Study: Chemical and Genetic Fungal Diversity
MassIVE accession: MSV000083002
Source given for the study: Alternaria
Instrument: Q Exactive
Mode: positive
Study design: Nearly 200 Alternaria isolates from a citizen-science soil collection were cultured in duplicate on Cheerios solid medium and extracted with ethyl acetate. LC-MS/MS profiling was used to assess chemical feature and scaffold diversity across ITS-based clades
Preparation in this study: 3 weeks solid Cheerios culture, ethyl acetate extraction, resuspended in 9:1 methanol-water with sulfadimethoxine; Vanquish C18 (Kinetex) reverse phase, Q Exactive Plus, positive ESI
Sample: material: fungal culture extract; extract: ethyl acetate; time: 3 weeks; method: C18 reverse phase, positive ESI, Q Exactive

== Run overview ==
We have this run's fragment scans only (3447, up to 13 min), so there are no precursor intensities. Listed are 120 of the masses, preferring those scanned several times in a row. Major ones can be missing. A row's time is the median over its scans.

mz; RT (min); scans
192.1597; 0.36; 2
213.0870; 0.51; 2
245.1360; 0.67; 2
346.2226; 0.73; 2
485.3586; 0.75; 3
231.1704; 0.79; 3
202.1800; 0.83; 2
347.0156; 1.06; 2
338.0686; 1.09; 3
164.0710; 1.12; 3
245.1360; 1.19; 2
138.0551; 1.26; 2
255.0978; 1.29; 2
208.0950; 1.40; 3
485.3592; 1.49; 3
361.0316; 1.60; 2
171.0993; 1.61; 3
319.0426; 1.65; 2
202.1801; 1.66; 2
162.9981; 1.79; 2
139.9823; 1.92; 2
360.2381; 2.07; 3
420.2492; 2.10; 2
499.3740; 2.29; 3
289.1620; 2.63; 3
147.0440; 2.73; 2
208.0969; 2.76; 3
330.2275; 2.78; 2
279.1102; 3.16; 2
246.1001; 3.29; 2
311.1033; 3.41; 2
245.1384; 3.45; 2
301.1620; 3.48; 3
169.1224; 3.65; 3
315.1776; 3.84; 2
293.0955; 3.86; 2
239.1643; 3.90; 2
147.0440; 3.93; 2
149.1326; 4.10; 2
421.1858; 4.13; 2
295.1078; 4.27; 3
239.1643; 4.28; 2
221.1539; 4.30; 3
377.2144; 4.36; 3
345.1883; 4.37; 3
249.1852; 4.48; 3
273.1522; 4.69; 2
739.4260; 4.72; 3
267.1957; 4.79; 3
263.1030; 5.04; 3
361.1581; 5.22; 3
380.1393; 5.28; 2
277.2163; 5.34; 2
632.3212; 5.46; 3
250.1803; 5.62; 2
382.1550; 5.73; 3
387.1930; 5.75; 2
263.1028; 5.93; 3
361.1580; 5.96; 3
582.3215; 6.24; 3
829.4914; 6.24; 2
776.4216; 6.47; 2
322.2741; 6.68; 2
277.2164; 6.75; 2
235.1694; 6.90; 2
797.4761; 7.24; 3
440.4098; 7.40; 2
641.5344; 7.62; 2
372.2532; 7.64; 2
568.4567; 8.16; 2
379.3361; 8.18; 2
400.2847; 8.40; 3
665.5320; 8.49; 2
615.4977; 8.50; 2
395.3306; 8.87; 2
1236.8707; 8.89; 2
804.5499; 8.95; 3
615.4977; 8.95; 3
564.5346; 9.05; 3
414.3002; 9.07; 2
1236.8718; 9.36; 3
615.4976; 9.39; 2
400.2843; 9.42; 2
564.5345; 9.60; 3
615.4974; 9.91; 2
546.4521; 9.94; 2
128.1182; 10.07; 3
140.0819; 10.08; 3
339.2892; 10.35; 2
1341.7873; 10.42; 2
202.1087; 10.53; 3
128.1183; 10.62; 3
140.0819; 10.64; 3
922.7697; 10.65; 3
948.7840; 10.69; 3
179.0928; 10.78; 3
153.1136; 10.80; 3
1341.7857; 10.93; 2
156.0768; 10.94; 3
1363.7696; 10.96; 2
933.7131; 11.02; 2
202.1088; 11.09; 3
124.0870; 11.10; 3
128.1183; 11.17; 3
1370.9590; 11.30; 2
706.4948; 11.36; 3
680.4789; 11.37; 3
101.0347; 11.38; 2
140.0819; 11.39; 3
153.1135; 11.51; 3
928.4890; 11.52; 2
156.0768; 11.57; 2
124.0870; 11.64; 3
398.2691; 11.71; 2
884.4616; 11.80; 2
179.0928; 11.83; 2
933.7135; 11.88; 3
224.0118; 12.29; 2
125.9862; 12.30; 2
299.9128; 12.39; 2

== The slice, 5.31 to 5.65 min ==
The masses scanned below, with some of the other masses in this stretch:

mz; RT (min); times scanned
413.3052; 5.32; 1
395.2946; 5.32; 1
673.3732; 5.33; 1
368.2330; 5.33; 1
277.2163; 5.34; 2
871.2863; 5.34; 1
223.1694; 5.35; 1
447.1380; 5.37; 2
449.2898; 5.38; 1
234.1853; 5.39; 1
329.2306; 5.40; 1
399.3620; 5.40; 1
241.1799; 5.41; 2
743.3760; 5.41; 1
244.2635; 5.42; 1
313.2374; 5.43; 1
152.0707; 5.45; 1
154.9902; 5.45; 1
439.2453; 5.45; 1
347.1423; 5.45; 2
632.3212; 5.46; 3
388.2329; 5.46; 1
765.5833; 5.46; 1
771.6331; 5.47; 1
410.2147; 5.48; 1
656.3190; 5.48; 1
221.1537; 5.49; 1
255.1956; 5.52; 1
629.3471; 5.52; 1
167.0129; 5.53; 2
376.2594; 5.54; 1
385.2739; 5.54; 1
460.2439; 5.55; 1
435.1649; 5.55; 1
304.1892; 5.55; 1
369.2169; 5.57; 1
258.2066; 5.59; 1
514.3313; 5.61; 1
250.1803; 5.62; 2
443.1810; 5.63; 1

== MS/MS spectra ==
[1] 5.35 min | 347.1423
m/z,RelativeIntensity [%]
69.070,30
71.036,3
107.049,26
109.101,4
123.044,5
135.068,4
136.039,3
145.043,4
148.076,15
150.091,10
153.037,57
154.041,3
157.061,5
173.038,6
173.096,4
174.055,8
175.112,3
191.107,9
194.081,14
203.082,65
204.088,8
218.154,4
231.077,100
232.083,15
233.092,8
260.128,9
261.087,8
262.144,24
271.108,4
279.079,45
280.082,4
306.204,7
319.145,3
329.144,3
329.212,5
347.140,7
C18H23N2O3S+; most likely C18H22N2O3S as [M+H]+. No structure assigned. Class: Carboxylic acids and derivatives.
Possible structures for C18H22N2O3S [M+H]+ (probability):
- 0.10 CSC1NC(=O)C(=Cc2ccc(OCC=C(C)C)cc2)N(C)C1=O (in silico)
- 0.04 CSC1C(=O)NC(=Cc2ccc(OCC=C(C)C)cc2)C(=O)N1C (in silico)
- 0.86 none of these

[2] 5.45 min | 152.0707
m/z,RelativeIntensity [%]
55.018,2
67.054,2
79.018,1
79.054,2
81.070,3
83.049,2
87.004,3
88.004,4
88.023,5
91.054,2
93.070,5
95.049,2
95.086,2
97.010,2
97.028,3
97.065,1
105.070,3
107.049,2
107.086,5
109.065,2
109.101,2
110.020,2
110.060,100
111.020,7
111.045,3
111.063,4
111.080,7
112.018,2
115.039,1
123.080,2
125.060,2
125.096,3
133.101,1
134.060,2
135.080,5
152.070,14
Precursor loses C2H2O to 110.060. C8H10NO2+; most likely C8H9NO2 as [M+H]+. No structure assigned.
Possible structures for C8H9NO2 [M+H]+ (probability):
- 0.18 Acetaminophen, CC(=O)Nc1ccc(O)cc1
- 0.08 3-Acetamidophenol, CC(=O)Nc1cccc(O)c1
- 0.74 none of these

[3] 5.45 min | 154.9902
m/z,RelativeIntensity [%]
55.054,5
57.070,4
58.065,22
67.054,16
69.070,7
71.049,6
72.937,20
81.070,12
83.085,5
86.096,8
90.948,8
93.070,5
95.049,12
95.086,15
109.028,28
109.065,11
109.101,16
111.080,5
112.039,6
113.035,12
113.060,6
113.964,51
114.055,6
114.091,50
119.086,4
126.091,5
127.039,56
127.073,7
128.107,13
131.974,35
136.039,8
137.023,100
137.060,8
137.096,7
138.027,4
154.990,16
Probably not a sample metabolite as such: iron adduct ion, FeC4H7N2O+. A better scan would help confirm this.

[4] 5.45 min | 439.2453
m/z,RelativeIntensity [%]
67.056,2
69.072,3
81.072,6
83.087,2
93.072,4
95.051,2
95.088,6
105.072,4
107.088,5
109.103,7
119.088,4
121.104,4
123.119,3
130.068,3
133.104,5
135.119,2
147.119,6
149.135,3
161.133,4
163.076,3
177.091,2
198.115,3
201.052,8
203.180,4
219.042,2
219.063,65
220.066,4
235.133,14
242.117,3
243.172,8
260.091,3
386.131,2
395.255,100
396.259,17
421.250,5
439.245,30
Precursor loses CO2 to 395.255. Best ion formula, uncertain: C25H36NaO5+.

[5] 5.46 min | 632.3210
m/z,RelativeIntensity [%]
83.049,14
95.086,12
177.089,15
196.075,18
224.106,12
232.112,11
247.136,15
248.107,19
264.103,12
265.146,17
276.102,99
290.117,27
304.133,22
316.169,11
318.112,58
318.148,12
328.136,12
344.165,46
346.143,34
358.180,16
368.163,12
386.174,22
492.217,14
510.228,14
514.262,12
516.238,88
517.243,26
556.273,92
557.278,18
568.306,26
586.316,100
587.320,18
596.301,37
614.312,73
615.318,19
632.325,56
Precursor loses CH2O2 to 586.316, CH2O2 + H2O to 568.306. C37H46NO8+; most likely C37H45NO8 as [M+H]+. No structure assigned.

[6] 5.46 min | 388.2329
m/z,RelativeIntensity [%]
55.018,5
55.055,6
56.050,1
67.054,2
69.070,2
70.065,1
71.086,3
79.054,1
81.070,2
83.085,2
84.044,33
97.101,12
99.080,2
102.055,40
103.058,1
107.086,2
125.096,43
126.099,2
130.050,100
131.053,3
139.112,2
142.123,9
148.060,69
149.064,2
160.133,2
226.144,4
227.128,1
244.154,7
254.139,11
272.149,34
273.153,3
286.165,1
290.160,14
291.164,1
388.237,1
C19H34NO7+; most likely C19H33NO7 as [M+H]+. No structure assigned.

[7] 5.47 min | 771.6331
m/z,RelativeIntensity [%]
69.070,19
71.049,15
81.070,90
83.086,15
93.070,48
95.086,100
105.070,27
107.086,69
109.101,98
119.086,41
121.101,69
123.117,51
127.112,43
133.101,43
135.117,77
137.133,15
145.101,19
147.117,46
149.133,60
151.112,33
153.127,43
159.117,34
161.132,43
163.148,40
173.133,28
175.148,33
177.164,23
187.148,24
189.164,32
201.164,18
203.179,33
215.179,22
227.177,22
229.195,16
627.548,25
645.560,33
By mass alone: 135.117 C10H15+, 121.101 C9H13+, 109.101 C8H13+, 95.086 C7H11+, 81.070 C6H9+.

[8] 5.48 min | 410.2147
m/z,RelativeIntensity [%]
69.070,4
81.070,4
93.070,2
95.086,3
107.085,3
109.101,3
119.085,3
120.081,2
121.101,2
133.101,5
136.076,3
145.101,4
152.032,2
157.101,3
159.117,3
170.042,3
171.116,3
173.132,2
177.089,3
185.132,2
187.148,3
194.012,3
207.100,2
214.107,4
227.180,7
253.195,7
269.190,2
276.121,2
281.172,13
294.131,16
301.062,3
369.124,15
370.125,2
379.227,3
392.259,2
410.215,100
Appears at about the same time as scan 6, and the two masses fit one molecule, C19H33NO7, as [M+H]+ there and [M+Na]+ here. The ion is then C19H33NNaO7+.

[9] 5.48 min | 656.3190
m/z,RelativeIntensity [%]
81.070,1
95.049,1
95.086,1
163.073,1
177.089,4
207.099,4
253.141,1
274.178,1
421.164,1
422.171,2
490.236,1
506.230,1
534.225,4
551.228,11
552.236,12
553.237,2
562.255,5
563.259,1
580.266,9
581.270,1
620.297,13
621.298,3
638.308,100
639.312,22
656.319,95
C37H47NNaO8+; most likely C37H47NO8 as [M+Na]+. No structure assigned.

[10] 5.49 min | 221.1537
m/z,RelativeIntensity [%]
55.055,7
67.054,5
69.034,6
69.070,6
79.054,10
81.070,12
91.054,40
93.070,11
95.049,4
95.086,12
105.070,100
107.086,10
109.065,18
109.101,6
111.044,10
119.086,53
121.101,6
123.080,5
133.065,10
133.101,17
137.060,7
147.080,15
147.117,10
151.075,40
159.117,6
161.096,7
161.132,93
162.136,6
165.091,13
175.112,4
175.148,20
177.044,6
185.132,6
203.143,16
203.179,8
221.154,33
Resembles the [M+H-H2O]+ spectrum of Dihydrojasmonic Acid (CCCCCC1C(=O)CCC1CC(=O)O, m/z 195.1380); the precursor differs by +C2H2. That gives C14H21O2+. Probably C2H2 more (two carbons and a double bond); the site is not known. Treat the relationship as a lead only.

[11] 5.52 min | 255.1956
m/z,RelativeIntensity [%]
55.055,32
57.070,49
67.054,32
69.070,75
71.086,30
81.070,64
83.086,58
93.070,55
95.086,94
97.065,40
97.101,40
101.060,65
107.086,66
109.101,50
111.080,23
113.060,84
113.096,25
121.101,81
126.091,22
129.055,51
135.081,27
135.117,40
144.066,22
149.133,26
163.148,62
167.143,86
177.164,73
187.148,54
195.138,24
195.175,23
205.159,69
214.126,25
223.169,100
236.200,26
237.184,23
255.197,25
Precursor loses H2O to 237.184, CH4O to 223.169, C2H4O2 to 195.175. By mass alone: 167.143 C11H19O+, 121.101 C9H13+, 113.060 C6H9O2+, 95.086 C7H11+, 69.070 C5H9+.

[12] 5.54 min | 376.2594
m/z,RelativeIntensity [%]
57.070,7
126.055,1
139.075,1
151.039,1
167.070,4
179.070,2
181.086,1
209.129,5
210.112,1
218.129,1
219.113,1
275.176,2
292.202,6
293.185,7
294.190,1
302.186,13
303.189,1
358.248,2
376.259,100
Precursor loses H2O to 358.248. [M+H]+ of C21H33N3O3, probably CC(C)(C)C(=O)Nc1cc(NC(=O)C(C)(C)C)cc(NC(=O)C(C)(C)C)c1.
Possible structures for C21H33N3O3 [M+H]+ (probability):
- 0.75 CC(C)(C)C(=O)Nc1cc(NC(=O)C(C)(C)C)cc(NC(=O)C(C)(C)C)c1
- 0.25 none of these

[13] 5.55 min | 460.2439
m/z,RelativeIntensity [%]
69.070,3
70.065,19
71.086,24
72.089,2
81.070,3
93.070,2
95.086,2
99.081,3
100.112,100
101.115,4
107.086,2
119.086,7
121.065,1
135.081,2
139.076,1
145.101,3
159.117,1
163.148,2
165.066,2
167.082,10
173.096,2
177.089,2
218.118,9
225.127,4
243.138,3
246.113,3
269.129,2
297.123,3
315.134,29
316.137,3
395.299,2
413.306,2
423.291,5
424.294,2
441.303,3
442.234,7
By mass alone: 167.082 C8H11N2O2+, 119.086 C9H11+, 100.112 C6H14N+, 71.086 C5H11+, 70.065 C4H8N+. Possible markers: 70.065 (proline immonium). Ranked ion formulas (unconfirmed): C24H34N3O6+ 0.88. If right, neutral C24H33N3O6, [M+H]+.

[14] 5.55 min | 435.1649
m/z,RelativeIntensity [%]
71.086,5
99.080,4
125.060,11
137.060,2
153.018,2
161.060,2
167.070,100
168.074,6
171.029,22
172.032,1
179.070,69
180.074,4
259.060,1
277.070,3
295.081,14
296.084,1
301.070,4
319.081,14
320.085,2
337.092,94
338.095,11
Best ion formula, uncertain: C22H27O9+.

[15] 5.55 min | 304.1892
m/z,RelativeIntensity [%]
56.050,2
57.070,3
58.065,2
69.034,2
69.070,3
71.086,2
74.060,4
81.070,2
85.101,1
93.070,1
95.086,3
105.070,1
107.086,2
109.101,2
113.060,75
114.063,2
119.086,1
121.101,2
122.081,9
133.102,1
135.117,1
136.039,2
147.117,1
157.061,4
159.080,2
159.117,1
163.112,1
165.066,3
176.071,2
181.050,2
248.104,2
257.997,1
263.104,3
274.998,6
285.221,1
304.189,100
By mass alone: 122.081 C4H12NO3+, 113.060 C6H9O2+.

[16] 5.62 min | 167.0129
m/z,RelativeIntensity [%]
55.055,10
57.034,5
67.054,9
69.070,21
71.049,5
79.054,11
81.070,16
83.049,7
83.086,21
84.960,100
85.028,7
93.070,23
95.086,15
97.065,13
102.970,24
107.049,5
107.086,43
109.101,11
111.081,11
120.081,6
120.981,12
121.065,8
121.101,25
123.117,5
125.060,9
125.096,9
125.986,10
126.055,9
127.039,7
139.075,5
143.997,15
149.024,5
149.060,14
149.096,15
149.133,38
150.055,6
Probably not a sample metabolite as such: calcium adduct ion, CaC5H7N2O2+. A better scan would help confirm this.

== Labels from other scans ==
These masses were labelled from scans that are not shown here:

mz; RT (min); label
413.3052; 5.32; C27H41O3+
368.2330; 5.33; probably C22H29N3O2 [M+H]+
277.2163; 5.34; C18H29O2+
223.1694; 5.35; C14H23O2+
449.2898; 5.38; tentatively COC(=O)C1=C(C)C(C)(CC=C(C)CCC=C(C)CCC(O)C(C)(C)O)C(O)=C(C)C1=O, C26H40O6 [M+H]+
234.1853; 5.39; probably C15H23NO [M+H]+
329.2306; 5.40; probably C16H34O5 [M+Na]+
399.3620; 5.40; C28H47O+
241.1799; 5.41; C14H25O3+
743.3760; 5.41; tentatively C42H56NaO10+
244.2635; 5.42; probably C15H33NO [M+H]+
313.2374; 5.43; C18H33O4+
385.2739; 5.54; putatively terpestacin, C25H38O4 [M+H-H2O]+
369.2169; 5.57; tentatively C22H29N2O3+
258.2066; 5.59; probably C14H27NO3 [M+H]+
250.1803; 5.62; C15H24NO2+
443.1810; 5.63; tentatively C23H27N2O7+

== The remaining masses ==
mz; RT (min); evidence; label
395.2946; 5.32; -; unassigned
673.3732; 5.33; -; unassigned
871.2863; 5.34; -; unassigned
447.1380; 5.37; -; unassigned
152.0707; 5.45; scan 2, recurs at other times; probably C8H9NO2 [M+H]+ (perhaps background, or a peak's tail)
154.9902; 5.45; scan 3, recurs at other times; probably an iron adduct ion (perhaps background, or a peak's tail)
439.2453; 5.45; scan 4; tentatively C25H36NaO5+
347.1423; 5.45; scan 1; probably C18H22N2O3S [M+H]+
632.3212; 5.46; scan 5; probably C37H45NO8 [M+H]+
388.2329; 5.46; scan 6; probably C19H33NO7 [M+H]+
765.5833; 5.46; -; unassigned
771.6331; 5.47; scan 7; unassigned
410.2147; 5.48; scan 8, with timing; probably [M+Na]+ of the molecule that gives 388.2329 (C19H33NO7)
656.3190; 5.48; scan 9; probably C37H47NO8 [M+Na]+
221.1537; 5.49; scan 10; C14H21O2+
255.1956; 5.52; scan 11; unassigned
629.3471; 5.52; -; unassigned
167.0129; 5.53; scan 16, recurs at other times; probably a calcium adduct ion (perhaps background, or a peak's tail)
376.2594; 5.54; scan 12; likely CC(C)(C)C(=O)Nc1cc(NC(=O)C(C)(C)C)cc(NC(=O)C(C)(C)C)c1, C21H33N3O3 [M+H]+, usually a lab contaminant
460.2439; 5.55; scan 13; unassigned
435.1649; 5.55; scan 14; tentatively C22H27O9+
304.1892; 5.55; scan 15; unassigned
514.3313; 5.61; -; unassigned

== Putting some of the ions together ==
- At 5.46 min, 2 masses probably come from one molecule, C19H33NO7: 388.2329 [M+H]+ and 410.2147 [M+Na]+.